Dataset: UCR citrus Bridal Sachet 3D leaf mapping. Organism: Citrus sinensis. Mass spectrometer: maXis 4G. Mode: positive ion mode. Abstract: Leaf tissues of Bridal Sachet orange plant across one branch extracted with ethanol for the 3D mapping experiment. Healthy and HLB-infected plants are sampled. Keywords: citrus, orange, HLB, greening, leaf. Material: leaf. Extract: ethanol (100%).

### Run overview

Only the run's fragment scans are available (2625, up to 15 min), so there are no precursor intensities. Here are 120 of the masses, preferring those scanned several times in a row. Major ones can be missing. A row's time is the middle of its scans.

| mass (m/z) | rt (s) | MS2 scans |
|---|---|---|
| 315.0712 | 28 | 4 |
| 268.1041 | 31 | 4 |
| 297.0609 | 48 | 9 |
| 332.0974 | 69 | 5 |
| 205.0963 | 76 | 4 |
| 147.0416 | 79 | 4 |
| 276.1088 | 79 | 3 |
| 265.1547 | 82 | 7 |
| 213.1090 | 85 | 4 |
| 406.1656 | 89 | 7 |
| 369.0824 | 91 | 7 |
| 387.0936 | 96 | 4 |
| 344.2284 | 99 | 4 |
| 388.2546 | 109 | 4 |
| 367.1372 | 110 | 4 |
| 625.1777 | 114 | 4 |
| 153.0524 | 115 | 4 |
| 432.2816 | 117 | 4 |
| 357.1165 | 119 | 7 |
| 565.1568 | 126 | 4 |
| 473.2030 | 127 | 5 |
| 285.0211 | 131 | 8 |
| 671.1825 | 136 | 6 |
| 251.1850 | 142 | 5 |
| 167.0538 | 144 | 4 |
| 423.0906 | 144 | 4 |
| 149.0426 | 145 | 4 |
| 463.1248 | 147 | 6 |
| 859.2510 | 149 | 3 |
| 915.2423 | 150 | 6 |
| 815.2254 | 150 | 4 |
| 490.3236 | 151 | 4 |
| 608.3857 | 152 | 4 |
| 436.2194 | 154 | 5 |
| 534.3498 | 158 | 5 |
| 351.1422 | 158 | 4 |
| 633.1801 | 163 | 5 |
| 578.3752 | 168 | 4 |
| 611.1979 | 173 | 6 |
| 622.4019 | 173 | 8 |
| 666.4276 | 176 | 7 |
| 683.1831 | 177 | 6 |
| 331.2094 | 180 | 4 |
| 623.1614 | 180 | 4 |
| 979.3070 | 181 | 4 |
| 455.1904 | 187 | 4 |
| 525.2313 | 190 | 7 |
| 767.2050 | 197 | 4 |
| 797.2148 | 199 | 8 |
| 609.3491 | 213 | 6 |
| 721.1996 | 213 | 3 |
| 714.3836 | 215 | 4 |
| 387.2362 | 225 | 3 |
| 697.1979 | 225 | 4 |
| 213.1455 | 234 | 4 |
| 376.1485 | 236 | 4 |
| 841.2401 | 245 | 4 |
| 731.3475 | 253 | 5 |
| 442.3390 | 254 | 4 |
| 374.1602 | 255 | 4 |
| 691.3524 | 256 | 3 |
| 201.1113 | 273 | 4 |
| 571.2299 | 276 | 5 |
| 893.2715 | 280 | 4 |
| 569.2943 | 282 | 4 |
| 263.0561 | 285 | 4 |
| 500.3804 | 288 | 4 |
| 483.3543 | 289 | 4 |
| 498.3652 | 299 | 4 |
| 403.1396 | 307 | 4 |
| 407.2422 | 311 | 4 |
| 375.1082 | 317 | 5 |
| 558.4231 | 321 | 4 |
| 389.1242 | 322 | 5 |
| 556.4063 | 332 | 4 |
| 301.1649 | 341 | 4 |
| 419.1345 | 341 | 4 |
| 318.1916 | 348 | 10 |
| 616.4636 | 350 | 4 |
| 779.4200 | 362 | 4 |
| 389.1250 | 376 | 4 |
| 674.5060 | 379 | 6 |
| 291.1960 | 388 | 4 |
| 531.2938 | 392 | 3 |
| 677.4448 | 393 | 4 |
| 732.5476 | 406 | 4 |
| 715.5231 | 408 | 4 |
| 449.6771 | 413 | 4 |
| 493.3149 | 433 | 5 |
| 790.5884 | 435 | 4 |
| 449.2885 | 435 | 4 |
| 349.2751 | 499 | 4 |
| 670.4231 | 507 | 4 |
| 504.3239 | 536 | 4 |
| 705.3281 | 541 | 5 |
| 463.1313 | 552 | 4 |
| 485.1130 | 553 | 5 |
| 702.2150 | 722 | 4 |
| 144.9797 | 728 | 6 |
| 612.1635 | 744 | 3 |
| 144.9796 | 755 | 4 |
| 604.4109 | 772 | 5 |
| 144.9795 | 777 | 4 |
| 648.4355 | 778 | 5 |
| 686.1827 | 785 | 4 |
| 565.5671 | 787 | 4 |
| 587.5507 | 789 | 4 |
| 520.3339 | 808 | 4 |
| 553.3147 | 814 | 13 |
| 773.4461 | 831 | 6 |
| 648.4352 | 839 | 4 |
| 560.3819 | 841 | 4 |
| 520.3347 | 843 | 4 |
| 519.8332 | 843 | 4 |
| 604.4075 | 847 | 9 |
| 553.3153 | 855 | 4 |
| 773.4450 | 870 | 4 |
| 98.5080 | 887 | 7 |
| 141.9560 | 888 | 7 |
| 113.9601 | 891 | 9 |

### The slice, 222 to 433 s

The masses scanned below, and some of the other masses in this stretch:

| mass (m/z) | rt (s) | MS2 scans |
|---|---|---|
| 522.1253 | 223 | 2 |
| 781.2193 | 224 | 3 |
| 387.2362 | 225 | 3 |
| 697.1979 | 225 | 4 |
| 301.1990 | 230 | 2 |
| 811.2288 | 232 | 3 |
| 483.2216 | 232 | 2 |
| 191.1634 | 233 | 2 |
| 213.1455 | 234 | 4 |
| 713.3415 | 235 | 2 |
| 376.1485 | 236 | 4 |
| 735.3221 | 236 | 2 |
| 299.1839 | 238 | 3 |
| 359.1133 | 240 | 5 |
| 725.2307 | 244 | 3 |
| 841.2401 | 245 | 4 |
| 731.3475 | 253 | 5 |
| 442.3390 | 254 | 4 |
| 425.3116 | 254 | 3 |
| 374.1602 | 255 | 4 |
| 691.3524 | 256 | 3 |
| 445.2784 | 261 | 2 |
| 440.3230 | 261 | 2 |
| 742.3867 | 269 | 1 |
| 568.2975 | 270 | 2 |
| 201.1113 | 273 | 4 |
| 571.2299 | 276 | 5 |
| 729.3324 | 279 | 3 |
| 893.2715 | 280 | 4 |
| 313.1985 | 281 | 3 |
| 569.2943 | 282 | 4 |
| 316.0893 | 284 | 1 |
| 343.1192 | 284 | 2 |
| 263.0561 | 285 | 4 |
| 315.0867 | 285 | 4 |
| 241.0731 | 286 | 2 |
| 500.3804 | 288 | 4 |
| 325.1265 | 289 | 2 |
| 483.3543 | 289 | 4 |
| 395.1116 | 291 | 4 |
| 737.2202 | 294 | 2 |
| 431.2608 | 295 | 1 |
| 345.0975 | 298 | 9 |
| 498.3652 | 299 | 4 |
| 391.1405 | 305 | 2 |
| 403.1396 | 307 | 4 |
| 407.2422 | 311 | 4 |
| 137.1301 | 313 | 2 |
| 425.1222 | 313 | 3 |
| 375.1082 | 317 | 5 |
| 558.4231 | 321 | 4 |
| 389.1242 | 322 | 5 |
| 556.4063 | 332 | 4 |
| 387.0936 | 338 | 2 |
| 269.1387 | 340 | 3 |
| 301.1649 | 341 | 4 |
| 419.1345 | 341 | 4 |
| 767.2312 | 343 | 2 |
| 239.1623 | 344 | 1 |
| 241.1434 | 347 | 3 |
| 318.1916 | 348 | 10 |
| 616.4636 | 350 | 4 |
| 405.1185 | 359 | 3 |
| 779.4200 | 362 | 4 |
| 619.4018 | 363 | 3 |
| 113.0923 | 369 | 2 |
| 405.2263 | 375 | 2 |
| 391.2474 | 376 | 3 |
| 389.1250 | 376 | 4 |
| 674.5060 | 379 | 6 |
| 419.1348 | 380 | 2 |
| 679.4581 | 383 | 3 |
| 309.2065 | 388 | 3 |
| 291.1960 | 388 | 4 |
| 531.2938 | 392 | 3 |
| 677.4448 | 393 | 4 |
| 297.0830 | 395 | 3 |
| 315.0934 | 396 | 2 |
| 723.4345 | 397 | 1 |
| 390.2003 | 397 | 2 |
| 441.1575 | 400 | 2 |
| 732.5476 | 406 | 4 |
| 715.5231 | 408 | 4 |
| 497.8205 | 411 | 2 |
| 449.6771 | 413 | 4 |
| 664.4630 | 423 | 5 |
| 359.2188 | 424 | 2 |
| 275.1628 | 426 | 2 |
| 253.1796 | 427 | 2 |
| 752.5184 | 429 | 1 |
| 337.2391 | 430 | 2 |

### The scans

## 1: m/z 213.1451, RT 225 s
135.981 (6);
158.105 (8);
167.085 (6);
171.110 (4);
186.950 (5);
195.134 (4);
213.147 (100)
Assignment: Best ion formula, uncertain: C10H22NaO3+. This ion alone may not settle the call.

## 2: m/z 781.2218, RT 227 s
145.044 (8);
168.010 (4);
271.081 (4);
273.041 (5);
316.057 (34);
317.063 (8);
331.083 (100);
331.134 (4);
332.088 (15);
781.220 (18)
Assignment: Best ion formula, uncertain: C35H41O20+.
Peak formulas, by exact mass:
- 781.220 C35H41O20+ precursor
- 271.081 C12H15O7+

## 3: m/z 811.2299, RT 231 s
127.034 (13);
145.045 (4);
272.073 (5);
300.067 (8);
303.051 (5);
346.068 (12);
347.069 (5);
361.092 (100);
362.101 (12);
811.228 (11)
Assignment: Best ion formula, uncertain: C36H43O21+.
Peak formulas, by exact mass:
- 811.228 C36H43O21+ precursor
- 361.092 C18H17O8+
- 303.051 C15H11O7+

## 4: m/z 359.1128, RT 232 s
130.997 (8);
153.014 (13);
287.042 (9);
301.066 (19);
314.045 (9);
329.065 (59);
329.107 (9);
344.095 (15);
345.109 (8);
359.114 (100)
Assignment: Ion C19H19O7+, likely [M+H]+ of C19H18O7; structure open.

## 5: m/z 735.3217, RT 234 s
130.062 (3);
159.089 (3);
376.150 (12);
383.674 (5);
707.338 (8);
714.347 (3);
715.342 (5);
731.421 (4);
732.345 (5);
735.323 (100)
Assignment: Tentatively Citrusin II, CC1NC(=O)C2CCCN2C(=O)CNC(=O)CNC(=O)C(Cc2c[nH]c3ccccc23)NC(=O)C(Cc2ccccc2)NC(=O)C2CCCN2C1=O or a related isomer (C37H44N8O7, [M+Na]+). This scan alone may not settle the call.
Peak formulas, by exact mass:
- 735.323 C37H44N8NaO7+ precursor
- 130.062 C7H9NNa+

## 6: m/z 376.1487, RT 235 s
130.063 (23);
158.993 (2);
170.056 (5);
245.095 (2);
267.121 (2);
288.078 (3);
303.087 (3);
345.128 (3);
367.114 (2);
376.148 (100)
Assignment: Ranked ion formulas (unconfirmed): C18H22N3O6+, score 0.15. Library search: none.

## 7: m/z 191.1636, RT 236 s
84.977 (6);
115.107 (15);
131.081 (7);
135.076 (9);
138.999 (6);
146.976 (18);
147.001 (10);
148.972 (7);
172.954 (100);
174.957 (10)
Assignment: Composition C10H23O3+; not identified further. This scan alone may not settle the call. Some main peaks are unassigned, so the spectrum may be mixed.

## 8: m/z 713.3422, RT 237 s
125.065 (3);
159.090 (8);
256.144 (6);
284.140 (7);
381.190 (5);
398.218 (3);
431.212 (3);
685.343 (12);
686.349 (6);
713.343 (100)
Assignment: Appears at about the same time as scan 5, and together they fit one molecule, C37H44N8O7, as [M+Na]+ there and [M+H]+ here. That would make the ion C37H45N8O7+.
Peak formulas, by exact mass:
- 713.343 C37H45N8O7+ precursor
- 685.343 C36H45N8O6+ (CO lost)
- 256.144 C15H18N3O+
- 159.090 C10H11N2+
Ranked candidates for C37H44N8O7 [M+H]+:
- CC1NC(=O)CNC(=O)CNC(=O)C(Cc2ccccc2)NC(=O)C(Cc2c[nH]c3ccccc23)NC(=O)C2CCCN2C(=O)C2CCCN2C1=O (in silico), p=19%
- other, p=81%

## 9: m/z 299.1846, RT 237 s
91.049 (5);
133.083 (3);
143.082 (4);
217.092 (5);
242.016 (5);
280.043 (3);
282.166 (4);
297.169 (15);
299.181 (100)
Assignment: Best ion formula, uncertain: C16H27O5+. This scan alone may not settle the call.

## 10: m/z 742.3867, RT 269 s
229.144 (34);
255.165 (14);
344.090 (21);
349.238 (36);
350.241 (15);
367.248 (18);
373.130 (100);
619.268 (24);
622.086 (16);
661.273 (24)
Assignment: No formula scored well. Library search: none.

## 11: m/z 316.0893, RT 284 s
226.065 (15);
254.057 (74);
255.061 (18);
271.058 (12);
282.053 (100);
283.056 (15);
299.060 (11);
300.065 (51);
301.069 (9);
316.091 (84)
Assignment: Ion C17H15O6+, likely [M+H]+ of C17H14O6; structure open. The selected precursor is its M+1 isotope peak.

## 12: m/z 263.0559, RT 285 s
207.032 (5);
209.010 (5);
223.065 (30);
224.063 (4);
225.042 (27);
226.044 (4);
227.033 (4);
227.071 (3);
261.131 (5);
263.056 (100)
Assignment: Reads as siloxane background ion.

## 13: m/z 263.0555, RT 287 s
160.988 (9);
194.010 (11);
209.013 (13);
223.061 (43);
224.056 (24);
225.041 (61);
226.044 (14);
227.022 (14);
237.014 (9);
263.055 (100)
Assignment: Reads as siloxane background ion. This scan alone may not settle the call.

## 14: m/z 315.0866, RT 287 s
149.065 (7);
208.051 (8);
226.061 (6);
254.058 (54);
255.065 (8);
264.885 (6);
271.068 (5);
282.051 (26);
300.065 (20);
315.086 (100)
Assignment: Ion C17H15O6+, likely [M+H]+ of C17H14O6; structure open.
Peak formulas, by exact mass:
- 315.086 C17H15O6+ precursor
- 255.065 C15H11O4+ (C2H4O2 lost)
Ranked candidates:
- 3',4',5-Trihydroxy-3,7-dimethoxyflavone, COc1cc(O)c2c(c1)OC(c1ccc(O)c(O)c1)C(OC)C2=O as [M+H-H2O]+, p=14%
- 7-Methoxy obtusifolin, COc1ccc2c(c1O)C(=O)c1c(cc(C)c(O)c1OC)C2=O as [M+H]+, p=4%
- other, p=82%

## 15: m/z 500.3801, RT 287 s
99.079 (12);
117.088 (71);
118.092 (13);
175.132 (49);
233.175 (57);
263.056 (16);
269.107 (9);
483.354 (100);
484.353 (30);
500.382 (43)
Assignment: [M+NH4]+ of C24H50O9; best candidate, uncertain: PPG (8), CC(O)COC(C)COC(C)COC(C)COC(C)COC(C)COC(C)COC(C)CO. This scan alone may not settle the call.
Peak formulas, by exact mass:
- 500.382 C24H54NO9+ precursor
- 483.354 C24H51O9+ (NH3 lost)
- 233.175 C12H25O4+
- 175.132 C9H19O3+
- 99.079 C6H11O+
Ranked candidates for C24H50O9 [M+NH4]+:
- PPG (8), CC(O)COC(C)COC(C)COC(C)COC(C)COC(C)COC(C)COC(C)CO, p=56%
- other, p=44%

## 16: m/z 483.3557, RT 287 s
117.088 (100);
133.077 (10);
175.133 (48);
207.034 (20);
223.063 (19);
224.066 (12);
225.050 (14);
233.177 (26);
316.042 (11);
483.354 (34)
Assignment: Elutes with scan 15, and together they fit one molecule, C24H50O9, as [M+NH4]+ there and [M+H]+ here. That would make the ion C24H51O9+.

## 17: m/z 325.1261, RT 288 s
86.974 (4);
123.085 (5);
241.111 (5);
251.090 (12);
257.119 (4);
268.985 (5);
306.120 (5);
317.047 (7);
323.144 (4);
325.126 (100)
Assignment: Composition C14H22NaO7+; not identified further. This ion alone may not settle the call.

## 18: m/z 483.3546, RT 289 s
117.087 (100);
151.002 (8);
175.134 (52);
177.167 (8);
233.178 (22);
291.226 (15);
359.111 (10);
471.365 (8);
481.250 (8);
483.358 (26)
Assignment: Comes out with scan 15, and together they fit one molecule, C24H50O9, as [M+NH4]+ there and [M+H]+ here. That would make the ion C24H51O9+.

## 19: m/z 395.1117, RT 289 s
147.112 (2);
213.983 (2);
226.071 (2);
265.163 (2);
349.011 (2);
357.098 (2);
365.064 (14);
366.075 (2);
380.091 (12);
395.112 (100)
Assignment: Composition C20H20NaO7+; not identified further. This scan alone may not settle the call.

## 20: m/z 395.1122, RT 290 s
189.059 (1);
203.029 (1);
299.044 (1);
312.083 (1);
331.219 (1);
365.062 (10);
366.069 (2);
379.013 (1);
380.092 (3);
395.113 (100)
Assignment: Composition C20H20NaO7+; not identified further. This scan alone may not settle the call.
Peak formulas, by exact mass:
- 395.113 C20H20NaO7+ precursor
- 365.062 C18H14NaO7+ (C2H6 lost)

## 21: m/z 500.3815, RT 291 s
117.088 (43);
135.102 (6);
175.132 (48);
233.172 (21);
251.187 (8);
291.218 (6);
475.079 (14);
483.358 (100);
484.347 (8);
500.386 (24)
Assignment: Composition C24H54NO9+; not identified further. This scan alone may not settle the call.

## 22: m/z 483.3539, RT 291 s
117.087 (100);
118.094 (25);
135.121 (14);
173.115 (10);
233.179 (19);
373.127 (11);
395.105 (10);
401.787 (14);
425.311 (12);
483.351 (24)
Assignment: Appears at about the same time as scan 15, and the two masses fit one molecule, C24H50O9, as [M+NH4]+ there and [M+H]+ here. So this ion is probably C24H51O9+.

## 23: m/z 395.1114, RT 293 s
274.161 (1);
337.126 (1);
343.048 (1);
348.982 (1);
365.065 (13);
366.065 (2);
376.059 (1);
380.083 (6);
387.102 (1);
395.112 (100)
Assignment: Ion C20H20NaO7+, likely [M+Na]+ of C20H20O7; structure open. This scan alone may not settle the call.
Peak formulas, by exact mass:
- 395.112 C20H20NaO7+ precursor
- 365.065 C18H14NaO7+ (C2H6 lost)

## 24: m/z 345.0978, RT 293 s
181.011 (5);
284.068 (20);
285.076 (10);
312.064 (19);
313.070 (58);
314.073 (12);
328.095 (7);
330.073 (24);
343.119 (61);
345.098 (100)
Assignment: Composition C18H17O7+; not identified further. Class: Flavonoids.
Peak formulas, by exact mass:
- 345.098 C18H17O7+ precursor
- 313.070 C17H13O6+ (CH4O lost)
- 285.076 C16H13O5+ (C2H4O2 lost)
- 181.011 C8H5O5+

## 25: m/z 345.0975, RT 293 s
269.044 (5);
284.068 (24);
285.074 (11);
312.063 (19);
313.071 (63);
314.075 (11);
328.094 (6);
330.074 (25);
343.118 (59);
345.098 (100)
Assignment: [M+H]+ of C18H16O7; best candidate, uncertain: Eupatorin, COc1ccc(-c2cc(=O)c3c(O)c(OC)c(OC)cc3o2)cc1O. Class: Flavonoids.
Peak formulas, by exact mass:
- 345.098 C18H17O7+ precursor
- 313.071 C17H13O6+ (CH4O lost)
- 269.044 C15H9O5+ (C3H8O2 lost)
Ranked candidates for C18H16O7 [M+H]+:
- Eupatorin, COc1ccc(-c2cc(=O)c3c(O)c(OC)c(OC)cc3o2)cc1O, p=60%
- Cirsilineol, COc1cc(-c2cc(=O)c3c(O)c(OC)c(OC)cc3o2)ccc1O, p=9%
- other, p=31%

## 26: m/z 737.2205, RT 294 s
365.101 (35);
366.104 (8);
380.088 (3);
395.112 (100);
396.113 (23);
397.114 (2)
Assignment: Best ion formula, uncertain: C32H42NaO18+. This scan alone may not settle the call.

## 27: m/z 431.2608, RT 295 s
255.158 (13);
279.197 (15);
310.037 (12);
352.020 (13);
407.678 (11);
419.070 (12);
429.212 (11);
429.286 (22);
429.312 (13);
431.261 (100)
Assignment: No formula scored well. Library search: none.

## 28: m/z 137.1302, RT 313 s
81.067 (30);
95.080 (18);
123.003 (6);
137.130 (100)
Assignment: Best ion formula, uncertain: C8H18Na+.

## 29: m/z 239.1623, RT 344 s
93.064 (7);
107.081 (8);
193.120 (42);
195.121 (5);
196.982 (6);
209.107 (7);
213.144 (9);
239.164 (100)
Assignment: Mass differences fit C2H6O to 193.120. Ranked ion formulas (unconfirmed): C14H23O3+, score 0.12. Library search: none.

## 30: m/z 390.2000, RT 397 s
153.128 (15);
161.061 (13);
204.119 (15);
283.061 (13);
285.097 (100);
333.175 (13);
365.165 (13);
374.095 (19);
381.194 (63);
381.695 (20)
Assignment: Low-mass fragments fit 153.128 C10H17O+. No formula scored well. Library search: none.

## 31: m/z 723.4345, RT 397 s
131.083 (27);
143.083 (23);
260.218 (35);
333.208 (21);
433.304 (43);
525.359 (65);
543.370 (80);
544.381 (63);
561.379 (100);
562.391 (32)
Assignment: Mass differences fit C6H10O5 to 561.379, C6H12O6 to 543.370. No formula scored well. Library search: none.

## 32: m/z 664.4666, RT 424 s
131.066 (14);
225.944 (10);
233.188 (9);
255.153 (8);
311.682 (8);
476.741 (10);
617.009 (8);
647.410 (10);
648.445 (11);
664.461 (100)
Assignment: Best ion formula, uncertain: C34H66NO11+. This scan alone may not settle the call.

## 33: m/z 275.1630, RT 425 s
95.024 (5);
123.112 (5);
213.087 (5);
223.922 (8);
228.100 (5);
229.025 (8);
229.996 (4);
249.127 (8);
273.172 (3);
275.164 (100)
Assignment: Best ion formula, uncertain: C15H24NaO3+. This ion alone may not settle the call.

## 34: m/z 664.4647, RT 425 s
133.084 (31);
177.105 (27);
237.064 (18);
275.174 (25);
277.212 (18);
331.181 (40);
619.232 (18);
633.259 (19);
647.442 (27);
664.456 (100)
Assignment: Composition C34H66NO11+; not identified further. This scan alone may not settle the call.

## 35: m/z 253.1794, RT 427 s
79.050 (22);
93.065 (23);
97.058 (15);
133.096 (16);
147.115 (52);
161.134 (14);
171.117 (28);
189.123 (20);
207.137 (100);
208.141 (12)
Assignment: Composition C15H25O3+; not identified further. This scan alone may not settle the call. Some main peaks are unassigned, so the spectrum may be mixed.

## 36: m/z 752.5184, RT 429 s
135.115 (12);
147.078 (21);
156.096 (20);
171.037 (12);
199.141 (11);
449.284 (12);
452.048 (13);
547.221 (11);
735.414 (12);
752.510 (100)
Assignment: Best ion formula, uncertain: C38H74NO13+. This scan alone may not settle the call.

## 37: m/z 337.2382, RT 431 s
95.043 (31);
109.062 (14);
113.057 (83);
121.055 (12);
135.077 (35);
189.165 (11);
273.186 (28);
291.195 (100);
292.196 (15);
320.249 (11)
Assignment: Best ion formula, uncertain: C20H33O4+. Some main peaks are unassigned, so the spectrum may be mixed.

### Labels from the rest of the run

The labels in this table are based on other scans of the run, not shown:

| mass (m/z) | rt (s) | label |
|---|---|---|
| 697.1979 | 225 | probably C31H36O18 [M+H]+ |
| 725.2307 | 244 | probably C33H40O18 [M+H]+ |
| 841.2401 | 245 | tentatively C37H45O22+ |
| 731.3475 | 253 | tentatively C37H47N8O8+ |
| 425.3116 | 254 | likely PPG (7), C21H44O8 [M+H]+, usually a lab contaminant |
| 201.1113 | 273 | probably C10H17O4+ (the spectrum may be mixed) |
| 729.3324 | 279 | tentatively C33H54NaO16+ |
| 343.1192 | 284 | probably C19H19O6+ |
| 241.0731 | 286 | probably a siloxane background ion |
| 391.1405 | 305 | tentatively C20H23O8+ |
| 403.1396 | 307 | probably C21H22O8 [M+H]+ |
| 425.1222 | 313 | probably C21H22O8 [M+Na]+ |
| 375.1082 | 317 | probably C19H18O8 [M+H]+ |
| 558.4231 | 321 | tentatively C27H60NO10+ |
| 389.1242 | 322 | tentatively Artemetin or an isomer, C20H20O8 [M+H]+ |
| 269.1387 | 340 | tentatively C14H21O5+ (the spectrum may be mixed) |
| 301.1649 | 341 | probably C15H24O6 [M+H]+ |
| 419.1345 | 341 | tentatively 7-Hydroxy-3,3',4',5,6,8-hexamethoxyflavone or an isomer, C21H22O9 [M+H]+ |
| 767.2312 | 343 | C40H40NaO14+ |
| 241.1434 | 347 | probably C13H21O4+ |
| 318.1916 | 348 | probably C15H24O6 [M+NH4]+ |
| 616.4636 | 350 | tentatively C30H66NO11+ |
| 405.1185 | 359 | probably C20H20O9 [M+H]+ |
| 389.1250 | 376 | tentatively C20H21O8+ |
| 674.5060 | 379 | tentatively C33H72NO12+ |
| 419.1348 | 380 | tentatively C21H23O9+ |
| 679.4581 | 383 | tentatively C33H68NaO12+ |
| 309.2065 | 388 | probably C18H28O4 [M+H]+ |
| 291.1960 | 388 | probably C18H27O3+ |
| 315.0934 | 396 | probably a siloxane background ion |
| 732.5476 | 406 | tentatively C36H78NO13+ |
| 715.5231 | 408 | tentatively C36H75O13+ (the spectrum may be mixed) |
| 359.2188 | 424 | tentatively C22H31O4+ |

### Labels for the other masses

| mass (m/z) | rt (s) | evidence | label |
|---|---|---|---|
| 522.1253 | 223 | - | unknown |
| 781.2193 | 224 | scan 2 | tentatively C35H41O20+ |
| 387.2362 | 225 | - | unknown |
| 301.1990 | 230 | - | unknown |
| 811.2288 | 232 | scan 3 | tentatively C36H43O21+ |
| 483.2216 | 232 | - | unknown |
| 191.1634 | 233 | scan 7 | probably C10H23O3+ (the spectrum may be mixed) |
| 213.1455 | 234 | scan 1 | tentatively C10H22NaO3+ |
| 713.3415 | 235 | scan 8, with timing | probably [M+H]+ of the molecule that gives 735.3221 (tentatively Citrusin II or an isomer) |
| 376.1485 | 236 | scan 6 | unknown |
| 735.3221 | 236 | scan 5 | tentatively Citrusin II or an isomer, C37H44N8O7 [M+Na]+ |
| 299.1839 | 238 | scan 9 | tentatively C16H27O5+ |
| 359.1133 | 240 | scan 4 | probably C19H18O7 [M+H]+ |
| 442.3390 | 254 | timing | probably [M+NH4]+ of the molecule that gives 425.3116 (likely PPG (7)), usually a lab contaminant |
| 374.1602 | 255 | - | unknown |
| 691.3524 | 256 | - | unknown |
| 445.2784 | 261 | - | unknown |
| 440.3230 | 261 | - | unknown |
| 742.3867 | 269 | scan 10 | unknown |
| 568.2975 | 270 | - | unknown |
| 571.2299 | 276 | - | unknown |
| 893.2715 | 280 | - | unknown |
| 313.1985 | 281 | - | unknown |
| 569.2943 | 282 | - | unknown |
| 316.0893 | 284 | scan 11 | perhaps an isotope peak of C17H15O6+ |
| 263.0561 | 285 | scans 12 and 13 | probably a siloxane background ion |
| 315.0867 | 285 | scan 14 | probably C17H14O6 [M+H]+ |
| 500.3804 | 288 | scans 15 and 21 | tentatively PPG (8), C24H50O9 [M+NH4]+, usually a lab contaminant |
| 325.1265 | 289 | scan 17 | probably C14H22NaO7+ |
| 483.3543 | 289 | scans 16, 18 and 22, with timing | probably [M+H]+ of the molecule that gives 500.3804 (tentatively PPG (8)), usually a lab contaminant |
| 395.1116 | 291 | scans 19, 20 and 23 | probably C20H20O7 [M+Na]+ |
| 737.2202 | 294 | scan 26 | tentatively C32H42NaO18+ |
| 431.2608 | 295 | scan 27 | unknown |
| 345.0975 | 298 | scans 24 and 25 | tentatively Eupatorin, C18H16O7 [M+H]+ |
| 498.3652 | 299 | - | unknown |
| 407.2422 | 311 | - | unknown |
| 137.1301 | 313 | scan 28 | tentatively C8H18Na+ |
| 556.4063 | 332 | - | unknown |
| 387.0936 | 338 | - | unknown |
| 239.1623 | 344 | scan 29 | unknown |
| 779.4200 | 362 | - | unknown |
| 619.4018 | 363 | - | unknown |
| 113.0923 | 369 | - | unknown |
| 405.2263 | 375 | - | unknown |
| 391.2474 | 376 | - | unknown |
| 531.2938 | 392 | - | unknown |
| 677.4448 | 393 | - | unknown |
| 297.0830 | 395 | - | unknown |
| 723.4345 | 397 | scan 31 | unknown |
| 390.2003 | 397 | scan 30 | unknown |
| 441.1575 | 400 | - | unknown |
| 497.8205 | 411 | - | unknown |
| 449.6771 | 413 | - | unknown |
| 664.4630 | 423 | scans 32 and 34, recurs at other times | tentatively C34H66NO11+ (perhaps background, or a peak's tail) |
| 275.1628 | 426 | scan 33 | tentatively C15H24NaO3+ |
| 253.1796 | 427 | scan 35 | probably C15H25O3+ (the spectrum may be mixed) |
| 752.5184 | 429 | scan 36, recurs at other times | tentatively C38H74NO13+ (perhaps background, or a peak's tail) |
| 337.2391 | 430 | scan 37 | tentatively C20H33O4+ (the spectrum may be mixed) |

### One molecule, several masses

- At 236 s, 2 masses probably come from one molecule, tentatively Citrusin II or an isomer (C37H44N8O7): 735.3221 [M+Na]+ and 713.3415 [M+H]+.
- At 254 s, 2 masses probably come from one molecule, likely PPG (7) (C21H44O8), usually a lab contaminant: 425.3116 [M+H]+ and 442.3390 [M+NH4]+.
- At 288 s, 2 masses probably come from one molecule, tentatively PPG (8) (C24H50O9), usually a lab contaminant: 500.3804 [M+NH4]+ and 483.3543 [M+H]+.